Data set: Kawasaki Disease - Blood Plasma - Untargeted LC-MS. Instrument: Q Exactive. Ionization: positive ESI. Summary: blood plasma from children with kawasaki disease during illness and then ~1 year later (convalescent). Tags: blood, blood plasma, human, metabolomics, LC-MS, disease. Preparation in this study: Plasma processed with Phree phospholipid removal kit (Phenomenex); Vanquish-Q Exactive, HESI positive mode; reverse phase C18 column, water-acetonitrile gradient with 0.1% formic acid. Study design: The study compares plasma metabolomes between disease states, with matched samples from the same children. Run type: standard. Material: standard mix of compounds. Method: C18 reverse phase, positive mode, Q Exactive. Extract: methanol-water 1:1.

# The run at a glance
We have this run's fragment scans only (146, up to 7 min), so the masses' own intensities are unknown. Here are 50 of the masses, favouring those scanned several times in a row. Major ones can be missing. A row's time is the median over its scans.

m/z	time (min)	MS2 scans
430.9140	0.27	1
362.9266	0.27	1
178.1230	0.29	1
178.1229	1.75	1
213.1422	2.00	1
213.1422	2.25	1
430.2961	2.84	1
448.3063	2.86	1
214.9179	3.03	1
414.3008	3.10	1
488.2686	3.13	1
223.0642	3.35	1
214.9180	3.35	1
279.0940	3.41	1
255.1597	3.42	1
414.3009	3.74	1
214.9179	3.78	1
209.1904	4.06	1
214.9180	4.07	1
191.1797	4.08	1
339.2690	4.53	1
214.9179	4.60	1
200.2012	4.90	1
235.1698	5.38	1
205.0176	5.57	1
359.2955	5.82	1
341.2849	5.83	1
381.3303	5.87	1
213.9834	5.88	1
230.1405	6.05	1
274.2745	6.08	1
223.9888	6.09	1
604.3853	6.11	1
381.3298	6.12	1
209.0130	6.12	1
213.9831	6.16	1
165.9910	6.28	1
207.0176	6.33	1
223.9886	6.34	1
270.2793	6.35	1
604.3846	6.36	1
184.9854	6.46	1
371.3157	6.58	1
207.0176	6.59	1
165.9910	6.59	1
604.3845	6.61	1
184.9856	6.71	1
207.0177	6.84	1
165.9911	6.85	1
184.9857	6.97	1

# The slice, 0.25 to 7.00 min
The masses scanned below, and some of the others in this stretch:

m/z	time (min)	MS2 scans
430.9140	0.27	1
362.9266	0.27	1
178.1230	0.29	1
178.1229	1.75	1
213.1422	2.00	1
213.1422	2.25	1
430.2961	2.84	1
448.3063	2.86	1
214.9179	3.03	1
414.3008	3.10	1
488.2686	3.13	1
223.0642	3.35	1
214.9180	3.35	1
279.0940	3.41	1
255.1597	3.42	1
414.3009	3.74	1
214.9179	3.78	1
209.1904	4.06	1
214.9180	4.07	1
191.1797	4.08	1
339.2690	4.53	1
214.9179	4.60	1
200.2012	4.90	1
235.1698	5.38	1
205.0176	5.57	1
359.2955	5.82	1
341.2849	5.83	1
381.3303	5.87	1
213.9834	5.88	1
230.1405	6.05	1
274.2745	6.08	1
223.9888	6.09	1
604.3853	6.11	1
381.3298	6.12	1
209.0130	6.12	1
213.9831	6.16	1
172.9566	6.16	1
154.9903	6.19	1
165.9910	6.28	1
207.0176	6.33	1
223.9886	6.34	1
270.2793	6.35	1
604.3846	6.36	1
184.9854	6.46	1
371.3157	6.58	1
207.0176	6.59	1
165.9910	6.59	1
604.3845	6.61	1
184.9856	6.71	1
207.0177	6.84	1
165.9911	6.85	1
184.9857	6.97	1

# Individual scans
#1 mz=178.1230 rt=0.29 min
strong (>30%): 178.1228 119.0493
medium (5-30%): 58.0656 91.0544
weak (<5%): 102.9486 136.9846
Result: Composition C11H16NO+; not identified further. Likely class: Benzene and substituted derivatives.
Chance of each structure for C11H16NO [M]+: 18% (3-formylphenyl)methyl-trimethylazanium, C[N+](C)(C)Cc1cccc(C=O)c1; 18% (2-formylphenyl)methyl-trimethylazanium, C[N+](C)(C)Cc1ccccc1C=O; 16% trimethyl(phenacyl)azanium, C[N+](C)(C)CC(=O)c1ccccc1; 4% (4-formylphenyl)methyl-trimethylazanium, C[N+](C)(C)Cc1ccc(C=O)cc1; 44% not listed
Annotated peaks: m/z 178.1228 C11H16NO+ (precursor); m/z 119.0493 C8H7O+ (C3H9N lost); m/z 91.0544 C7H7+ (C4H9NO lost); m/z 58.0656 C3H8N+

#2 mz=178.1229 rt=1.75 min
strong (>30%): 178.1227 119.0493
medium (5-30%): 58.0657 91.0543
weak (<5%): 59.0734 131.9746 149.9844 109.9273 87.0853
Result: Composition C11H16NO+; not identified further.
Chance of each structure for C11H16NO [M]+: 20% (3-formylphenyl)methyl-trimethylazanium, C[N+](C)(C)Cc1cccc(C=O)c1; 20% (2-formylphenyl)methyl-trimethylazanium, C[N+](C)(C)Cc1ccccc1C=O; 16% trimethyl(phenacyl)azanium, C[N+](C)(C)CC(=O)c1ccccc1; 4% (4-formylphenyl)methyl-trimethylazanium, C[N+](C)(C)Cc1ccc(C=O)cc1; 40% not listed
Annotated peaks: m/z 178.1227 C11H16NO+ (precursor); m/z 119.0493 C8H7O+ (C3H9N lost); m/z 91.0543 C7H7+ (C4H9NO lost); m/z 58.0657 C3H8N+

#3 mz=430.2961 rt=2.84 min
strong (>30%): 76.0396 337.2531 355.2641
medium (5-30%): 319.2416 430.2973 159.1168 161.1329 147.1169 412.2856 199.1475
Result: Composition C26H40NO4+; not identified further.
Annotated peaks: m/z 430.2973 C26H40NO4+ (precursor); m/z 412.2856 C26H38NO3+ (H2O lost); m/z 355.2641 C24H35O2+ (C2H5NO2 lost); m/z 337.2531 C24H33O+ (C2H7NO3 lost); m/z 319.2416 C24H31+; m/z 199.1475 C15H19+; m/z 161.1329 C12H17+; m/z 159.1168 C12H15+; m/z 147.1169 C11H15+; m/z 76.0396 C2H6NO2+

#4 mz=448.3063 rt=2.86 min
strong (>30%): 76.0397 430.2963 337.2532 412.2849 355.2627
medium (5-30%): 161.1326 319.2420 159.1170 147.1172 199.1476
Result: Likely formula C26H41NO5 ([M+H]+, ion C26H42NO5+). Likely class: Steroids and steroid derivatives.
Chance of each structure for C26H41NO5 [M+H]+: 18% 7-oxo-glycolithocholate, CC(CCC(=O)NCC(=O)O)C1CCC2C3C(=O)CC4CC(O)CCC4(C)C3CCC12C; 3% CC(CCC(=O)NCC(=O)O)C1CCC2C3CC(=O)C4CC(O)CCC4(C)C3CCC12C (in silico); 79% not listed
Annotated peaks: m/z 430.2963 C26H40NO4+ (H2O lost); m/z 412.2849 C26H38NO3+ (2 H2O lost); m/z 355.2627 C24H35O2+ (C2H7NO3 lost); m/z 337.2532 C24H33O+; m/z 319.2420 C24H31+; m/z 199.1476 C15H19+; m/z 161.1326 C12H17+; m/z 159.1170 C12H15+; m/z 147.1172 C11H15+; m/z 76.0397 C2H6NO2+

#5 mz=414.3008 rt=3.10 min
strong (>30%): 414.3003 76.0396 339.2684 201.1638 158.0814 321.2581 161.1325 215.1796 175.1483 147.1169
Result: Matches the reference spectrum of Glycoursodeoxycholic acid. Formula C26H43NO5, ion [M+H-2H2O]+, structure CC(CCC(=O)NCC(=O)O)C1CCC2C3C(O)CC4CC(O)CCC4(C)C3CCC12C.
Annotated peaks: m/z 414.3003 C26H40NO3+ (precursor); m/z 339.2684 C24H35O+ (C2H5NO2 lost); m/z 321.2581 C24H33+ (C2H7NO3 lost); m/z 215.1796 C16H23+; m/z 201.1638 C15H21+; m/z 175.1483 C13H19+; m/z 161.1325 C12H17+; m/z 158.0814 C7H12NO3+ from *C(C)CCC(=O)NCC(=O)O; m/z 147.1169 C11H15+; m/z 76.0396 C2H6NO2+

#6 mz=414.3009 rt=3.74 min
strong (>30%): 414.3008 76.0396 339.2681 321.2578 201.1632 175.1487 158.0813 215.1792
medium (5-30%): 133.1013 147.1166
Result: [M+H-2H2O]+, C26H43NO5, CC(CCC(=O)NCC(=O)O)C1CCC2C3C(O)CC4CC(O)CCC4(C)C3CCC12C, Glycoursodeoxycholic acid [level 2].
Annotated peaks: m/z 414.3008 C26H40NO3+ (precursor); m/z 339.2681 C24H35O+ (C2H5NO2 lost); m/z 321.2578 C24H33+ (C2H7NO3 lost); m/z 215.1792 C16H23+; m/z 201.1632 C15H21+; m/z 175.1487 C13H19+; m/z 158.0813 C7H12NO3+ from *C(C)CCC(=O)NCC(=O)O; m/z 147.1166 C11H15+; m/z 133.1013 C10H13+; m/z 76.0396 C2H6NO2+

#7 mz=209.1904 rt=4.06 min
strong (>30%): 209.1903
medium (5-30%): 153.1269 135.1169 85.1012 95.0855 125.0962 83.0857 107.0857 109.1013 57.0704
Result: Composition C14H25O+; not identified further.
Annotated peaks: m/z 209.1903 C14H25O+ (precursor); m/z 153.1269 C10H17O+ (C4H8 lost); m/z 135.1169 C10H15+ (C4H10O lost); m/z 125.0962 C8H13O+ (C6H12 lost); m/z 109.1013 C8H13+; m/z 107.0857 C8H11+; m/z 95.0855 C7H11+; m/z 85.1012 C6H13+; m/z 83.0857 C6H11+; m/z 57.0704 C4H9+

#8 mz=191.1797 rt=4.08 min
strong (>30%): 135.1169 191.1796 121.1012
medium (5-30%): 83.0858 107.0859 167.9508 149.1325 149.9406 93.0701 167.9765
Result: Composition C14H23+; not identified further.
Annotated peaks: m/z 191.1796 C14H23+ (precursor); m/z 149.1325 C11H17+ (C3H6 lost); m/z 135.1169 C10H15+ (C4H8 lost); m/z 121.1012 C9H13+ (C5H10 lost); m/z 107.0859 C8H11+ (C6H12 lost); m/z 93.0701 C7H9+ (C7H14 lost); m/z 83.0858 C6H11+

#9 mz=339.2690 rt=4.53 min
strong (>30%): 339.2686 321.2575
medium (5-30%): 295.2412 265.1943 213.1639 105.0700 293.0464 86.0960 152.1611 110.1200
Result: Precursor ion composition C24H35O+; no structure assigned.
Annotated peaks: m/z 339.2686 C24H35O+ (precursor); m/z 321.2575 C24H33+ (H2O lost); m/z 295.2412 C22H31+ (C2H4O lost); m/z 265.1943 C20H25+ (C4H10O lost); m/z 213.1639 C16H21+; m/z 105.0700 C8H9+

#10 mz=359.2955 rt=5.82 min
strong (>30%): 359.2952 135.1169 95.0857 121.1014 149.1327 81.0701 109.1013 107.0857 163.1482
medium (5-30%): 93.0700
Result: Lithocholic acid, C24H40O3, [M+H-H2O]+, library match (level 2). SMILES CC(CCC(=O)O)C1CCC2C3CCC4CC(O)CCC4(C)C3CCC12C.
Annotated peaks: m/z 359.2952 C24H39O2+ (precursor); m/z 163.1482 C12H19+; m/z 149.1327 C11H17+; m/z 135.1169 C10H15+; m/z 121.1014 C9H13+; m/z 109.1013 C8H13+; m/z 107.0857 C8H11+; m/z 95.0857 C7H11+; m/z 93.0700 C7H9+; m/z 81.0701 C6H9+

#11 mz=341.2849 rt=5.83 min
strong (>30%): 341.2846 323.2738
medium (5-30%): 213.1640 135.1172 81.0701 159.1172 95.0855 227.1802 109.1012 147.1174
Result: Composition C24H37O+; not identified further.
Chance of each structure: 4% CC(CCC=O)C1CCC2C3CCC4CC(O)CCC4(C)C3=CCC12C as [M+H-H2O]+; 3% CC(=O)CCCC1CCC2C3CC=C4CC(O)CCC4(C)C3CCC12C as [M+H-H2O]+; 3% Lithocholic acid, CC(CCC(=O)O)C1CCC2C3CCC4CC(O)CCC4(C)C3CCC12C as [M+H-2H2O]+; 90% not listed
Annotated peaks: m/z 341.2846 C24H37O+ (precursor); m/z 323.2738 C24H35+ (H2O lost); m/z 227.1802 C17H23+; m/z 213.1640 C16H21+; m/z 159.1172 C12H15+; m/z 147.1174 C11H15+; m/z 135.1172 C10H15+; m/z 109.1012 C8H13+; m/z 95.0855 C7H11+; m/z 81.0701 C6H9+

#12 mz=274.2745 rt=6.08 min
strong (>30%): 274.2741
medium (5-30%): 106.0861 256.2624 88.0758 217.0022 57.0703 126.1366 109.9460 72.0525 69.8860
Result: [M+H]+ of C16H35NO2; a weak lead is Lauryldiethanolamine, CCCCCCCCCCCCN(CCO)CCO or something close to it.
Annotated peaks: m/z 274.2741 C16H36NO2+ (precursor); m/z 256.2624 C16H34NO+ (H2O lost); m/z 106.0861 C4H12NO2+; m/z 88.0758 C4H10NO+; m/z 57.0703 C4H9+

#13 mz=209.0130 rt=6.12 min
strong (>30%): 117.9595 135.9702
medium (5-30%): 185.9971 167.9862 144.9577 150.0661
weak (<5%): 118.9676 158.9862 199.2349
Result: Reads as inorganic or metal-containing ion.

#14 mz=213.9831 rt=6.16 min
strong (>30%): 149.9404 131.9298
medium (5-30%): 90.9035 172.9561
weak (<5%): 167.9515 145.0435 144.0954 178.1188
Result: Reads as inorganic or metal-containing ion.

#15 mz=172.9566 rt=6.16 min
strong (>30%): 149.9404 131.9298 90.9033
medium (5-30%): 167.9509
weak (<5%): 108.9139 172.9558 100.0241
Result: Reads as inorganic or metal-containing ion.

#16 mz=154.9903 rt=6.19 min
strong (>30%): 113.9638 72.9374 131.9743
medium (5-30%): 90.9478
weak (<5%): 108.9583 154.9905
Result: Reads as inorganic or metal-containing ion.

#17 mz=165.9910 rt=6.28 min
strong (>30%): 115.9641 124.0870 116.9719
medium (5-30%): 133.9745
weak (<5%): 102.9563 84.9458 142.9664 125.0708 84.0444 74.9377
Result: Reads as inorganic or metal-containing ion.

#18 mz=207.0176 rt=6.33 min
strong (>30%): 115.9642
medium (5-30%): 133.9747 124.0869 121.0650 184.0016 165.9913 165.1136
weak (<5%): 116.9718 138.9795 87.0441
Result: Reads as inorganic or metal-containing ion. A better scan would help confirm this.

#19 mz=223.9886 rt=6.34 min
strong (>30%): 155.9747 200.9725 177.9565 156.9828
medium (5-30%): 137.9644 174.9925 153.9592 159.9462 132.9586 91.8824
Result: Reads as inorganic or metal-containing ion.

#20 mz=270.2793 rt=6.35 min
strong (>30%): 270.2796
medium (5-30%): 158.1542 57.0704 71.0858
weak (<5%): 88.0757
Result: Likely formula C17H35NO ([M+H]+, ion C17H36NO+).
Chance of each structure for C17H35NO [M+H]+: 28% N,N-bis(2-ethylhexyl)formamide, CCCCC(CC)CN(C=O)CC(CC)CCCC; 6% N,N-dioctylformamide, CCCCCCCCN(C=O)CCCCCCCC; 4% N-octylnonanamide, CCCCCCCCNC(=O)CCCCCCCC; 62% not listed
Annotated peaks: m/z 270.2796 C17H36NO+ (precursor); m/z 158.1542 C9H20NO+; m/z 88.0757 C4H10NO+; m/z 71.0858 C5H11+; m/z 57.0704 C4H9+

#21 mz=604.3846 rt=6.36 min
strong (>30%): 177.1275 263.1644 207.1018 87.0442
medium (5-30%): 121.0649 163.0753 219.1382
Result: Likely Cc1cc(CCC(=O)OCCOCCOCCOC(=O)CCc2cc(C)c(O)c(C(C)(C)C)c2)cc(C(C)(C)C)c1O (C34H50O8, [M+NH4]+).
Chance of each structure for C34H50O8 [M+NH4]+: 85% Cc1cc(CCC(=O)OCCOCCOCCOC(=O)CCc2cc(C)c(O)c(C(C)(C)C)c2)cc(C(C)(C)C)c1O; 15% not listed
Annotated peaks: m/z 263.1644 C16H23O3+ from *CCOC(=O)CCc1cc(C)c(O)c(C(C)(C)C)c1; m/z 219.1382 C14H19O2+ from *C(=O)CCc1cc(C)c(O)c(C(C)(C)C)c1; m/z 207.1018 C12H15O3+; m/z 177.1275 C12H17O+ from *Cc1cc(C)c(O)c(C(C)(C)C)c1; m/z 163.0753 C10H11O2+; m/z 121.0649 C8H9O+; m/z 87.0442 C4H7O2+

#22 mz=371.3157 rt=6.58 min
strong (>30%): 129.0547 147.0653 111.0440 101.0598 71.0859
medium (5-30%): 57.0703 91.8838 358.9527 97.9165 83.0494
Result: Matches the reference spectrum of Di(2-ethylhexyl) adipate. Formula C22H42O4, ion [M+H]+, structure CCCCC(CC)COC(=O)CCCCC(=O)OCC(CC)CCCC.
Annotated peaks: m/z 147.0653 C6H11O4+; m/z 129.0547 C6H9O3+; m/z 111.0440 C6H7O2+; m/z 101.0598 C5H9O2+; m/z 83.0494 C5H7O+; m/z 71.0859 C5H11+; m/z 57.0703 C4H9+ from *CCCC

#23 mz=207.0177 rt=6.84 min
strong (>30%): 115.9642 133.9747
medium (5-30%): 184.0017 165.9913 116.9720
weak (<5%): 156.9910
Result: Reads as inorganic or metal-containing ion. A better scan would help confirm this.

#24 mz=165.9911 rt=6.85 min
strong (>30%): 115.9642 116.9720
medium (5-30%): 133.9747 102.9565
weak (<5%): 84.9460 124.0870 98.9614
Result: Reads as inorganic or metal-containing ion.

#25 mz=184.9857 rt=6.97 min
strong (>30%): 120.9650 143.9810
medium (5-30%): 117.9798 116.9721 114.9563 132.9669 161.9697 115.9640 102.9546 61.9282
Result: Reads as inorganic or metal-containing ion. A better scan would help confirm this.

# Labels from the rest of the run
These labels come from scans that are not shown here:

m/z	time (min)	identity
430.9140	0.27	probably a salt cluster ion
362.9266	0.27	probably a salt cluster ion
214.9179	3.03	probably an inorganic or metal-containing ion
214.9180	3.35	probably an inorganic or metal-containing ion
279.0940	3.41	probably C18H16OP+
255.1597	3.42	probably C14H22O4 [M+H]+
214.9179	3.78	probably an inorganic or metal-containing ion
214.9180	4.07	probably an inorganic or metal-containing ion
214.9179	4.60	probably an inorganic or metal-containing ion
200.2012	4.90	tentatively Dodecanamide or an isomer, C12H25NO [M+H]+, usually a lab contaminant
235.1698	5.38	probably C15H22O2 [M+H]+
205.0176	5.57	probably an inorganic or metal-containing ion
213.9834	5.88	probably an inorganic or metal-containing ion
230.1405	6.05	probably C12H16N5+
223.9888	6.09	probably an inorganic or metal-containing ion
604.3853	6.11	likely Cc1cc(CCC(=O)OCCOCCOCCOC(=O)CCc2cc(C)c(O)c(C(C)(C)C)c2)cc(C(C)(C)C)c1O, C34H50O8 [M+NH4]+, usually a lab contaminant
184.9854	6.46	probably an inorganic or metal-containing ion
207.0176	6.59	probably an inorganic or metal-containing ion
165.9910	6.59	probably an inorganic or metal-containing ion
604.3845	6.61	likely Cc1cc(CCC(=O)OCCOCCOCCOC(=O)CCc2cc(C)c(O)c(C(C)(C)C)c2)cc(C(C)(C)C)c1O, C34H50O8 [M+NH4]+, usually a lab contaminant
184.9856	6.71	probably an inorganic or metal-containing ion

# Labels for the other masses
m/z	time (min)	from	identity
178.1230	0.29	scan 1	C11H16NO+
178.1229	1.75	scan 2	C11H16NO+
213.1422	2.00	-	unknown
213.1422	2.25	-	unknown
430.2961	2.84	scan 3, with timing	probably [M+H-H2O]+ of the molecule that gives 448.3063 (C26H41NO5)
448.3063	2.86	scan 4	probably C26H41NO5 [M+H]+
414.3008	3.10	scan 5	putatively Glycoursodeoxycholic acid, C26H43NO5 [M+H-2H2O]+
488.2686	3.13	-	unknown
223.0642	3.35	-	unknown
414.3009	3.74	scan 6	putatively Glycoursodeoxycholic acid, C26H43NO5 [M+H-2H2O]+
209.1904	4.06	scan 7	C14H25O+
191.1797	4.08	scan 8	C14H23+
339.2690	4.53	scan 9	C24H35O+
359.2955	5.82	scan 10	putatively Lithocholic acid, C24H40O3 [M+H-H2O]+
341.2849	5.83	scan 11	C24H37O+
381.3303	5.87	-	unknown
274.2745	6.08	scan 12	tentatively Lauryldiethanolamine or an isomer, C16H35NO2 [M+H]+, usually a lab contaminant
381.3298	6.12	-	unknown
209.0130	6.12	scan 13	probably an inorganic or metal-containing ion
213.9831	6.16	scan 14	probably an inorganic or metal-containing ion
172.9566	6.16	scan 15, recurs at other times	probably an inorganic or metal-containing ion (perhaps background, or a peak's tail)
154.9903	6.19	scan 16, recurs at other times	probably an inorganic or metal-containing ion (perhaps background, or a peak's tail)
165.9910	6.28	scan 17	probably an inorganic or metal-containing ion
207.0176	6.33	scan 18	probably an inorganic or metal-containing ion
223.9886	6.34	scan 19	probably an inorganic or metal-containing ion
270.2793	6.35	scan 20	probably C17H35NO [M+H]+
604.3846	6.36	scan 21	likely Cc1cc(CCC(=O)OCCOCCOCCOC(=O)CCc2cc(C)c(O)c(C(C)(C)C)c2)cc(C(C)(C)C)c1O, C34H50O8 [M+NH4]+, usually a lab contaminant
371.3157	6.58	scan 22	putatively Di(2-ethylhexyl) adipate, C22H42O4 [M+H]+, usually a lab contaminant
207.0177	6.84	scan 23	probably an inorganic or metal-containing ion
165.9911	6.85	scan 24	probably an inorganic or metal-containing ion
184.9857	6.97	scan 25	probably an inorganic or metal-containing ion

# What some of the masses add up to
- At 2.86 min, 2 masses probably come from one molecule, C26H41NO5: 448.3063 [M+H]+ and 430.2961 [M+H-H2O]+.